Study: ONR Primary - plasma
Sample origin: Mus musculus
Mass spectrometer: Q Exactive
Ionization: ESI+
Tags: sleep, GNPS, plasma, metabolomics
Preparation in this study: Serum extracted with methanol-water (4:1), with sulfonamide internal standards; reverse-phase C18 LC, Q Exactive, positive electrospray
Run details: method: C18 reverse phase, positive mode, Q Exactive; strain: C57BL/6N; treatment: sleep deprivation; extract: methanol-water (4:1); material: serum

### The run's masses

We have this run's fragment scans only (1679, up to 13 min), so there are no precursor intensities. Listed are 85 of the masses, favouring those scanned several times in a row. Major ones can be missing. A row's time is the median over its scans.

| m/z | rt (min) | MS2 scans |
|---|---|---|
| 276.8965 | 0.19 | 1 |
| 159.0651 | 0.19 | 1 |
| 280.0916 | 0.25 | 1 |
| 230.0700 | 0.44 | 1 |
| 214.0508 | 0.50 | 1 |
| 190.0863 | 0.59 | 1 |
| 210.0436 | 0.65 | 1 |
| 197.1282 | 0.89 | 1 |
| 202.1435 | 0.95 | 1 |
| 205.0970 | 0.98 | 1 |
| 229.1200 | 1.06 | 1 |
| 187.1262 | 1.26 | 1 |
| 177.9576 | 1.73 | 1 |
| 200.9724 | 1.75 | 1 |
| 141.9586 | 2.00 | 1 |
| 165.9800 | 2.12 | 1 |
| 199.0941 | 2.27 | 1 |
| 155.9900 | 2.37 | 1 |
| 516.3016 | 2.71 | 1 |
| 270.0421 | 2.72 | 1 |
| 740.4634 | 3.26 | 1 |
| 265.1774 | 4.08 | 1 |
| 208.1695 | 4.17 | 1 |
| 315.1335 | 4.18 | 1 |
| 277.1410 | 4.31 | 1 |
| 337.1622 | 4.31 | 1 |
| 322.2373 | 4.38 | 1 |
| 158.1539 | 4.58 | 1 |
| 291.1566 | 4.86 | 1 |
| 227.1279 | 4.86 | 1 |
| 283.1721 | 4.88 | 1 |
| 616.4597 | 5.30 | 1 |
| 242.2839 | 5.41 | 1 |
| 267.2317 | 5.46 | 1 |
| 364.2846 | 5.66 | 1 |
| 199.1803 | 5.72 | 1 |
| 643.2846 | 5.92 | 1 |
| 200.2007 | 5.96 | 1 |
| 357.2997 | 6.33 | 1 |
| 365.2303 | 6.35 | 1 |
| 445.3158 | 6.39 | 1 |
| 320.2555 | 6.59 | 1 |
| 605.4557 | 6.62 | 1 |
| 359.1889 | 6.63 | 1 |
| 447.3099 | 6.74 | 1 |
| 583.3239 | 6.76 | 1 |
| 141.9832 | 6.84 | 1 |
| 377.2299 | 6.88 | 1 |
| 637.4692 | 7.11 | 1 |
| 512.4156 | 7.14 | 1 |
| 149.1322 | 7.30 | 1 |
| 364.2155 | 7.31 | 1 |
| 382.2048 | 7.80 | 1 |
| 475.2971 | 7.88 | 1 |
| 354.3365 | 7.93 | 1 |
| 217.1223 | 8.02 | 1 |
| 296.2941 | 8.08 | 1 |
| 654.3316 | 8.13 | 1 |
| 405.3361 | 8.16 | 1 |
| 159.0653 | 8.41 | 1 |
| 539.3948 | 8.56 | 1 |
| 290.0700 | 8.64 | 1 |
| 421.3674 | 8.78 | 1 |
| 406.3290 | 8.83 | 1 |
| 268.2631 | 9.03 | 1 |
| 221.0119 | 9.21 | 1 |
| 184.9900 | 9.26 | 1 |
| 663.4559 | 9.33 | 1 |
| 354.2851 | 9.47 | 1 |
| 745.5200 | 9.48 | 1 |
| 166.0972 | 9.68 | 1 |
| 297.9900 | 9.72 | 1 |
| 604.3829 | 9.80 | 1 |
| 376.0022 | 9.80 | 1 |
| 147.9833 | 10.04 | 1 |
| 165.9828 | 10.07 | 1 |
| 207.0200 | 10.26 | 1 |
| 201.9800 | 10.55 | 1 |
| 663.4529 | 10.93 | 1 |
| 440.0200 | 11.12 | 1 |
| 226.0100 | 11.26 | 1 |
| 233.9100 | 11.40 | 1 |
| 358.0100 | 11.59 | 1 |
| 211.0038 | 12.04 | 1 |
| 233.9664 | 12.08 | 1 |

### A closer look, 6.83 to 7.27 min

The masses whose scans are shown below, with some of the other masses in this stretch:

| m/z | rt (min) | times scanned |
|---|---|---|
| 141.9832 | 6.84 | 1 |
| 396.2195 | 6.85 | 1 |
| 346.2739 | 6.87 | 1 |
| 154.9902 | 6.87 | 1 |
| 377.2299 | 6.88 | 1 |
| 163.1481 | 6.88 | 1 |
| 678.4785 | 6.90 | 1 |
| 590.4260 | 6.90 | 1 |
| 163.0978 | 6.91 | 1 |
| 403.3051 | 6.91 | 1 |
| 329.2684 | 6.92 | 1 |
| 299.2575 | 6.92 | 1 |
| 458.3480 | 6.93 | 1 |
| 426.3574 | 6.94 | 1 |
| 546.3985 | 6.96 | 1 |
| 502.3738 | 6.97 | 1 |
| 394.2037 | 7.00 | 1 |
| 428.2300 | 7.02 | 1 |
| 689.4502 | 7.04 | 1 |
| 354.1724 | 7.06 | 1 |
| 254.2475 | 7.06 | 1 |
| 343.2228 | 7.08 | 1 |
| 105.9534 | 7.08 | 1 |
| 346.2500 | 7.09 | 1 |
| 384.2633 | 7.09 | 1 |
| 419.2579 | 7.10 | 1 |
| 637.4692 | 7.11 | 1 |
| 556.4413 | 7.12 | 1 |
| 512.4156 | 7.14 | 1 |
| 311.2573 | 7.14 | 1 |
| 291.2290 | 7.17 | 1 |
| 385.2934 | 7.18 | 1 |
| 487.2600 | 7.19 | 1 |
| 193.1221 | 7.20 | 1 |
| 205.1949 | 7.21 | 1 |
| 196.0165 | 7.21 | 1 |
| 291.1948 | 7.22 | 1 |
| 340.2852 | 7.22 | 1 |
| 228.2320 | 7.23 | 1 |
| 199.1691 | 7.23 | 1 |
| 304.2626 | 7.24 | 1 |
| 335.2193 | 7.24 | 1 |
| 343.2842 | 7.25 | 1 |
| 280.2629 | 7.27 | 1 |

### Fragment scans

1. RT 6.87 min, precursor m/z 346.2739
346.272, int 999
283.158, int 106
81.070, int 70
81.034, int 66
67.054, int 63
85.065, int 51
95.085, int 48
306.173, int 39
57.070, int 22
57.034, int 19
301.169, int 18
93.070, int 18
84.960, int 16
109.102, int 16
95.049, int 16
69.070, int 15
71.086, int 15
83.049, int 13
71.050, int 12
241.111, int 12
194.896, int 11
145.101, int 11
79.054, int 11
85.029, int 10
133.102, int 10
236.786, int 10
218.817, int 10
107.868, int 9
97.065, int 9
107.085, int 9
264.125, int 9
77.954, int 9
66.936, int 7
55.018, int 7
Fragments with one fitting formula: 145.101 C11H13+, 133.102 C10H13+, 109.102 C8H13+, 107.085 C8H11+, 97.065 C6H9O+, 95.085 C7H11+, 95.049 C6H7O+, 93.070 C7H9+, 85.065 C5H9O+, 85.029 C4H5O2+, 83.049 C5H7O+, 81.070 C6H9+, 81.034 C5H5O+, 79.054 C6H7+, 71.086 C5H11+, 71.050 C4H7O+, 69.070 C5H9+, 67.054 C5H7+, 57.070 C4H9+, 57.034 C3H5O+, 55.018 C3H3O+. No formula scored well. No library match.

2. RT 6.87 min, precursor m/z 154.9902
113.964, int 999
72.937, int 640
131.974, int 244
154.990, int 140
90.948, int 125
Likely inorganic or metal-containing ion.

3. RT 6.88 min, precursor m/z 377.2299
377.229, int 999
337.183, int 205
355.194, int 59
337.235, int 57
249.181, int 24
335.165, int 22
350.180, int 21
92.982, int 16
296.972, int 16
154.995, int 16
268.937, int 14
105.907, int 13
Tentative composition C20H34NaO5+. This ion alone may not settle the call.

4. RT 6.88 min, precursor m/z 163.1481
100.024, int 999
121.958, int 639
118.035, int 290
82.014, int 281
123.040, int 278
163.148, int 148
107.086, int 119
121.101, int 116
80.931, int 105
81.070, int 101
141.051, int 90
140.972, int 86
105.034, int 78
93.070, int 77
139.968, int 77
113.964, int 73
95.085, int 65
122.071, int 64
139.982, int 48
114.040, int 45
The ion is C12H19+. This scan alone may not settle the call. Some main peaks are unassigned, so the spectrum may be mixed.

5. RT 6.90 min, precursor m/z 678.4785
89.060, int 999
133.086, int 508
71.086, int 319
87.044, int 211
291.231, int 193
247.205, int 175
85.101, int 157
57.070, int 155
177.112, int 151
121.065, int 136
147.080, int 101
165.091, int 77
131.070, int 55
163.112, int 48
Ion C35H68NO11+, likely [M+NH4]+ of C35H64O11; structure open. Class: Phenol ethers.
Candidates for C35H64O11 [M+NH4]+, with the chance of each: CCCCCCCCCc1ccc(OCCOCCOCCOCCOCCOCCOCCOCCOCCOCCO)cc1 (0.29); CCCCCCC(C)(C)c1ccc(OCCOCCOCCOCCOCCOCCOCCOCCOCCOCCO)cc1 (0.14); CC(C)C(C)CC(C)(C)c1ccc(OCCOCCOCCOCCOCCOCCOCCOCCOCCOCCO)cc1 (0.06); CC(C)CCCCCCc1ccc(OCCOCCOCCOCCOCCOCCOCCOCCOCCOCCO)cc1 (0.03); none of these (0.48)
Peak assignments: 291.231: C19H31O2+; 247.205: C17H27O+; 177.112: C8H17O4+; 165.091: C10H13O2+; 163.112: C11H15O+; 147.080: C10H11O+; 133.086: C6H13O3+; 131.070: C6H11O3+; 121.065: C8H9O+; 89.060: C4H9O2+; 87.044: C4H7O2+; 85.101: C6H13+; 71.086: C5H11+; 57.070: C4H9+

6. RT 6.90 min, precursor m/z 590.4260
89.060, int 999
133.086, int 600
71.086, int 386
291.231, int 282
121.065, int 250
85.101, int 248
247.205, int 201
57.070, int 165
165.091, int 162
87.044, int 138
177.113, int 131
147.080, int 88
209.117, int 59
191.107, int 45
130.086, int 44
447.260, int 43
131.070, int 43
Tentatively CCCCCCCCCc1ccc(OCCOCCOCCOCCOCCOCCOCCOCCO)cc1 or a related isomer (C31H56O9, [M+NH4]+).
Candidates for C31H56O9 [M+NH4]+, with the chance of each: CCCCCCCCCc1ccc(OCCOCCOCCOCCOCCOCCOCCOCCO)cc1 (0.30); CCCCCCC(C)(C)c1ccc(OCCOCCOCCOCCOCCOCCOCCOCCO)cc1 (0.20); none of these (0.50)
Peak assignments: 447.260: C22H39O9+ (C9H21N lost); 291.231: C19H31O2+; 247.205: C17H27O+; 209.117: C12H17O3+; 191.107: C12H15O2+; 165.091: C10H13O2+; 147.080: C10H11O+; 131.070: C6H11O3+; 121.065: C8H9O+; 87.044: C4H7O2+; 85.101: C6H13+; 71.086: C5H11+; 57.070: C4H9+

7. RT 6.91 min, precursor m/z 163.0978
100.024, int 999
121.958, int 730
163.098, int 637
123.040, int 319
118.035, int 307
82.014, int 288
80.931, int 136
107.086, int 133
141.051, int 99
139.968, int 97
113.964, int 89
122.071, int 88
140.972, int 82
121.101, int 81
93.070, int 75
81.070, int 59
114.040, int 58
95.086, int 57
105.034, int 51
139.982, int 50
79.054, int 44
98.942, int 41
Tentative composition C8H11N4+. The call may need more than this one scan. Some main peaks are unassigned, so the spectrum may be mixed.

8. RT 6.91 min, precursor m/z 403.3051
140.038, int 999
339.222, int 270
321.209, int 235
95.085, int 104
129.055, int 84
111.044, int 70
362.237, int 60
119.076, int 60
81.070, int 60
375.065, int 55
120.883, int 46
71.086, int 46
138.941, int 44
The ion is C22H43O6+. This scan alone may not settle the call. Some main peaks are unassigned, so the spectrum may be mixed.

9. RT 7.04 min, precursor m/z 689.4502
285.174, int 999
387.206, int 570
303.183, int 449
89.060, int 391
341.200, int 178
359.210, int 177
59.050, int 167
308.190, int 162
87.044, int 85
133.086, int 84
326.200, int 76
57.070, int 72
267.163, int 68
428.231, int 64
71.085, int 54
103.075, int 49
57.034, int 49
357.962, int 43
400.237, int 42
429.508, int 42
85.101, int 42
Fragments with one fitting formula: 133.086 C6H13O3+, 89.060 C4H9O2+, 87.044 C4H7O2+, 71.085 C5H11+, 59.050 C3H7O+, 57.070 C4H9+. Possible markers: 89.060 (polyethylene glycol unit). No formula scored well. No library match.

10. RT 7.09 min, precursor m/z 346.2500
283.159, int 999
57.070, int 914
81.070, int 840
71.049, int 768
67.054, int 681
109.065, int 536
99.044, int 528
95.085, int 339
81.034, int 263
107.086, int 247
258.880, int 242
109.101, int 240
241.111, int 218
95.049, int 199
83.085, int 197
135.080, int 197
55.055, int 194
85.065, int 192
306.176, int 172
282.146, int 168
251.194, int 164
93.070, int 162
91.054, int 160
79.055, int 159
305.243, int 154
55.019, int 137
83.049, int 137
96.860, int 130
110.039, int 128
Fragments with one fitting formula: 109.101 C8H13+, 109.065 C7H9O+, 107.086 C8H11+, 99.044 C5H7O2+, 95.085 C7H11+, 95.049 C6H7O+, 93.070 C7H9+, 91.054 C7H7+, 85.065 C5H9O+, 83.085 C6H11+, 83.049 C5H7O+, 81.070 C6H9+, 81.034 C5H5O+, 79.055 C6H7+, 71.049 C4H7O+, 67.054 C5H7+, 57.070 C4H9+, 55.055 C4H7+. Possible markers: 91.054 (benzyl or tropylium). No formula scored well. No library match.

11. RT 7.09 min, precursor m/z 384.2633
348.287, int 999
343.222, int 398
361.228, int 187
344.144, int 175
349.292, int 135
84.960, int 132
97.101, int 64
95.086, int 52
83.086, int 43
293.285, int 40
Neutral losses: HCl to 348.287. Fragments with one fitting formula: 97.101 C7H13+, 95.086 C7H11+. No formula scored well. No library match.

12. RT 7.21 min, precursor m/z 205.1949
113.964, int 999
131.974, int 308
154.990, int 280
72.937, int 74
Tentative composition C15H25+. This ion alone may not settle the call. Some main peaks are unassigned, so the spectrum may be mixed.

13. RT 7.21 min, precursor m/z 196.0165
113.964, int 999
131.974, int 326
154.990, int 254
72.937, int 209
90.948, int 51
Likely inorganic or metal-containing ion.

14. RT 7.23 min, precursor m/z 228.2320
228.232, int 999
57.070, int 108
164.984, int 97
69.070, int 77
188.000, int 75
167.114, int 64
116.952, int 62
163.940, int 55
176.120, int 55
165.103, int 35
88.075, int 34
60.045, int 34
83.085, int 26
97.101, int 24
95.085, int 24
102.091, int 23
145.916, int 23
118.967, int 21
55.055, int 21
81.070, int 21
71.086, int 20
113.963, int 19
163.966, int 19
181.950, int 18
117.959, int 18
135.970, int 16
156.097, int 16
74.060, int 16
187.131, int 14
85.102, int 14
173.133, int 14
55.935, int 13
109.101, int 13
The ion is C14H30NO+. This scan alone may not settle the call.

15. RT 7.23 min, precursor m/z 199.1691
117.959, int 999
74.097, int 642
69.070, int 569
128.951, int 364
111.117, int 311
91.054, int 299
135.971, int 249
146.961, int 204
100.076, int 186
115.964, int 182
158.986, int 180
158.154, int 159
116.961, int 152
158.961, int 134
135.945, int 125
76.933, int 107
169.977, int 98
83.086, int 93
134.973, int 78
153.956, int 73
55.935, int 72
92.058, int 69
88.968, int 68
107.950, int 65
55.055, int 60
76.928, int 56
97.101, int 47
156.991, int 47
Ion C12H23O2+, likely [M+H]+ of C12H22O2; structure open. Some main peaks are unassigned, so the spectrum may be mixed.

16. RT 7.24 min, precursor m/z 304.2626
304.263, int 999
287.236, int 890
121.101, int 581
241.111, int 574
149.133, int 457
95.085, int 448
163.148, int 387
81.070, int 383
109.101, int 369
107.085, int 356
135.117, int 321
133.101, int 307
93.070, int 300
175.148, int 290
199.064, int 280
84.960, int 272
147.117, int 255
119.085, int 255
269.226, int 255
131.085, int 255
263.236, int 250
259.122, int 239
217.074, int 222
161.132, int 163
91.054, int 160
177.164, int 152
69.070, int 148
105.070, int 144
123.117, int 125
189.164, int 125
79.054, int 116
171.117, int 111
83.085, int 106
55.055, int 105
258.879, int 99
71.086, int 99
Tentative composition C20H34NO+. This scan alone may not settle the call.
Peak assignments: 304.263: C20H34NO+ (precursor); 287.236: C20H31O+ (NH3 lost); 269.226: C20H29+ (H2O + NH3 lost); 263.236: C18H31O+ (C2H3N lost); 189.164: C14H21+ (C6H13NO lost); 177.164: C13H21+ (C7H13NO lost); 175.148: C13H19+ (C7H15NO lost); 163.148: C12H19+ (C8H15NO lost); 161.132: C12H17+ (C8H17NO lost); 149.133: C11H17+ (C9H17NO lost); 147.117: C11H15+ (C9H19NO lost); 135.117: C10H15+ (C10H19NO lost); 133.101: C10H13+ (C10H21NO lost); 131.085: C10H11+ (C10H23NO lost); 123.117: C9H15+ (C11H19NO lost); 121.101: C9H13+ (C11H21NO lost); 119.085: C9H11+ (C11H23NO lost); 109.101: C8H13+ (C12H21NO lost); 107.085: C8H11+ (C12H23NO lost); 105.070: C8H9+ (C12H25NO lost); 95.085: C7H11+; 93.070: C7H9+; 91.054: C7H7+; 83.085: C6H11+; 81.070: C6H9+; 79.054: C6H7+; 71.086: C5H11+; 69.070: C5H9+; 55.055: C4H7+

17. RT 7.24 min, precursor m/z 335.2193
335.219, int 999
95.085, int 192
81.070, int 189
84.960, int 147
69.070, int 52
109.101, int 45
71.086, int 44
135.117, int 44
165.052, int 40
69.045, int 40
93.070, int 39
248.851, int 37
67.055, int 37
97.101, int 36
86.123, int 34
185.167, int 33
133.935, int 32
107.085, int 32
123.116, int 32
Ion C18H32NaO4+, likely [M+Na]+ of C18H32O4; structure open.
Peak assignments: 335.219: C18H32NaO4+ (precursor); 165.052: C7H10NaO3+ (C11H22O lost); 135.117: C10H15+; 123.116: C9H15+; 109.101: C8H13+; 107.085: C8H11+; 97.101: C7H13+; 95.085: C7H11+; 93.070: C7H9+; 81.070: C6H9+; 71.086: C5H11+; 69.070: C5H9+; 67.055: C5H7+

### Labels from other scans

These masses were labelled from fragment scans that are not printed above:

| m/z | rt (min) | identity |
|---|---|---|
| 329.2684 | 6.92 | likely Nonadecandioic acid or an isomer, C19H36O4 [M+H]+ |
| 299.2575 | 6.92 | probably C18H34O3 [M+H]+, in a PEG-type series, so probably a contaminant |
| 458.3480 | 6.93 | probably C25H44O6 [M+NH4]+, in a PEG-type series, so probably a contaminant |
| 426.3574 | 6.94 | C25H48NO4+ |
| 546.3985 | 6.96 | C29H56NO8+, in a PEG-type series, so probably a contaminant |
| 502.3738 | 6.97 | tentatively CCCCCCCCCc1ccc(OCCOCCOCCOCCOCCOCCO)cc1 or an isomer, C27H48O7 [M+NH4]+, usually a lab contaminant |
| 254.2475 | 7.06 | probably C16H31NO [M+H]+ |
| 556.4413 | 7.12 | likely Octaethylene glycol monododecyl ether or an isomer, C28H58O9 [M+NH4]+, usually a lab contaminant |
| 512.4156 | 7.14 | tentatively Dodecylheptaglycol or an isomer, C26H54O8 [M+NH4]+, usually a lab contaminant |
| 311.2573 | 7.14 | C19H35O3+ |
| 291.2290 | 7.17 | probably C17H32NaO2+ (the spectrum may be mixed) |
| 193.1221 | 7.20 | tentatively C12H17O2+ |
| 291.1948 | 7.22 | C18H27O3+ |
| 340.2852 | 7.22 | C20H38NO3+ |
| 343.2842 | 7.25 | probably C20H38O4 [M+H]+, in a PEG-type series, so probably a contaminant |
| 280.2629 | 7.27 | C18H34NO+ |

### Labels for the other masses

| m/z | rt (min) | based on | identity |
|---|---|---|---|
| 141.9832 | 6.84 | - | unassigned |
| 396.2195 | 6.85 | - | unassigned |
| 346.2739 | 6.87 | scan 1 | unassigned |
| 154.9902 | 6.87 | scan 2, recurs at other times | probably an inorganic or metal-containing ion (perhaps background, or a peak's tail) |
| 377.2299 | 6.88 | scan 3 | tentatively C20H34NaO5+ |
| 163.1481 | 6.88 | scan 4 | probably C12H19+ (the spectrum may be mixed) |
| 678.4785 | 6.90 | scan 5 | probably C35H64O11 [M+NH4]+, in a PEG-type series, so probably a contaminant |
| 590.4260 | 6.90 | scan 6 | tentatively CCCCCCCCCc1ccc(OCCOCCOCCOCCOCCOCCOCCOCCO)cc1 or an isomer, C31H56O9 [M+NH4]+, usually a lab contaminant |
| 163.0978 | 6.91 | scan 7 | tentatively C8H11N4+ (the spectrum may be mixed) |
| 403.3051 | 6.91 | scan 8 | probably C22H43O6+ (the spectrum may be mixed) |
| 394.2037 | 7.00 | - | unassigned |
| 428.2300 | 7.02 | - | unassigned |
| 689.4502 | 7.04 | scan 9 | unassigned |
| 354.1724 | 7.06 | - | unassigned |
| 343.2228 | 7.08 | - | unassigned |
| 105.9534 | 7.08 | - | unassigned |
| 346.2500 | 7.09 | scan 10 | unassigned |
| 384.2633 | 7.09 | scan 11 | unassigned |
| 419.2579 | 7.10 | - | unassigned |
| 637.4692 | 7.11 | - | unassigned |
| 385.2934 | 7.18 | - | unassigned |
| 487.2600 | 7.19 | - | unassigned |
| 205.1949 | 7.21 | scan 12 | tentatively C15H25+ (the spectrum may be mixed) |
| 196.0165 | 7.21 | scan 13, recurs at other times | probably an inorganic or metal-containing ion (perhaps background, or a peak's tail) |
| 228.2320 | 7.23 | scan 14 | probably C14H30NO+ |
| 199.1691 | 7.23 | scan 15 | probably C12H22O2 [M+H]+ (the spectrum may be mixed) |
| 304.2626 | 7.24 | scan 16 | tentatively C20H34NO+ |
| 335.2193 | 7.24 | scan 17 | probably C18H32O4 [M+Na]+ |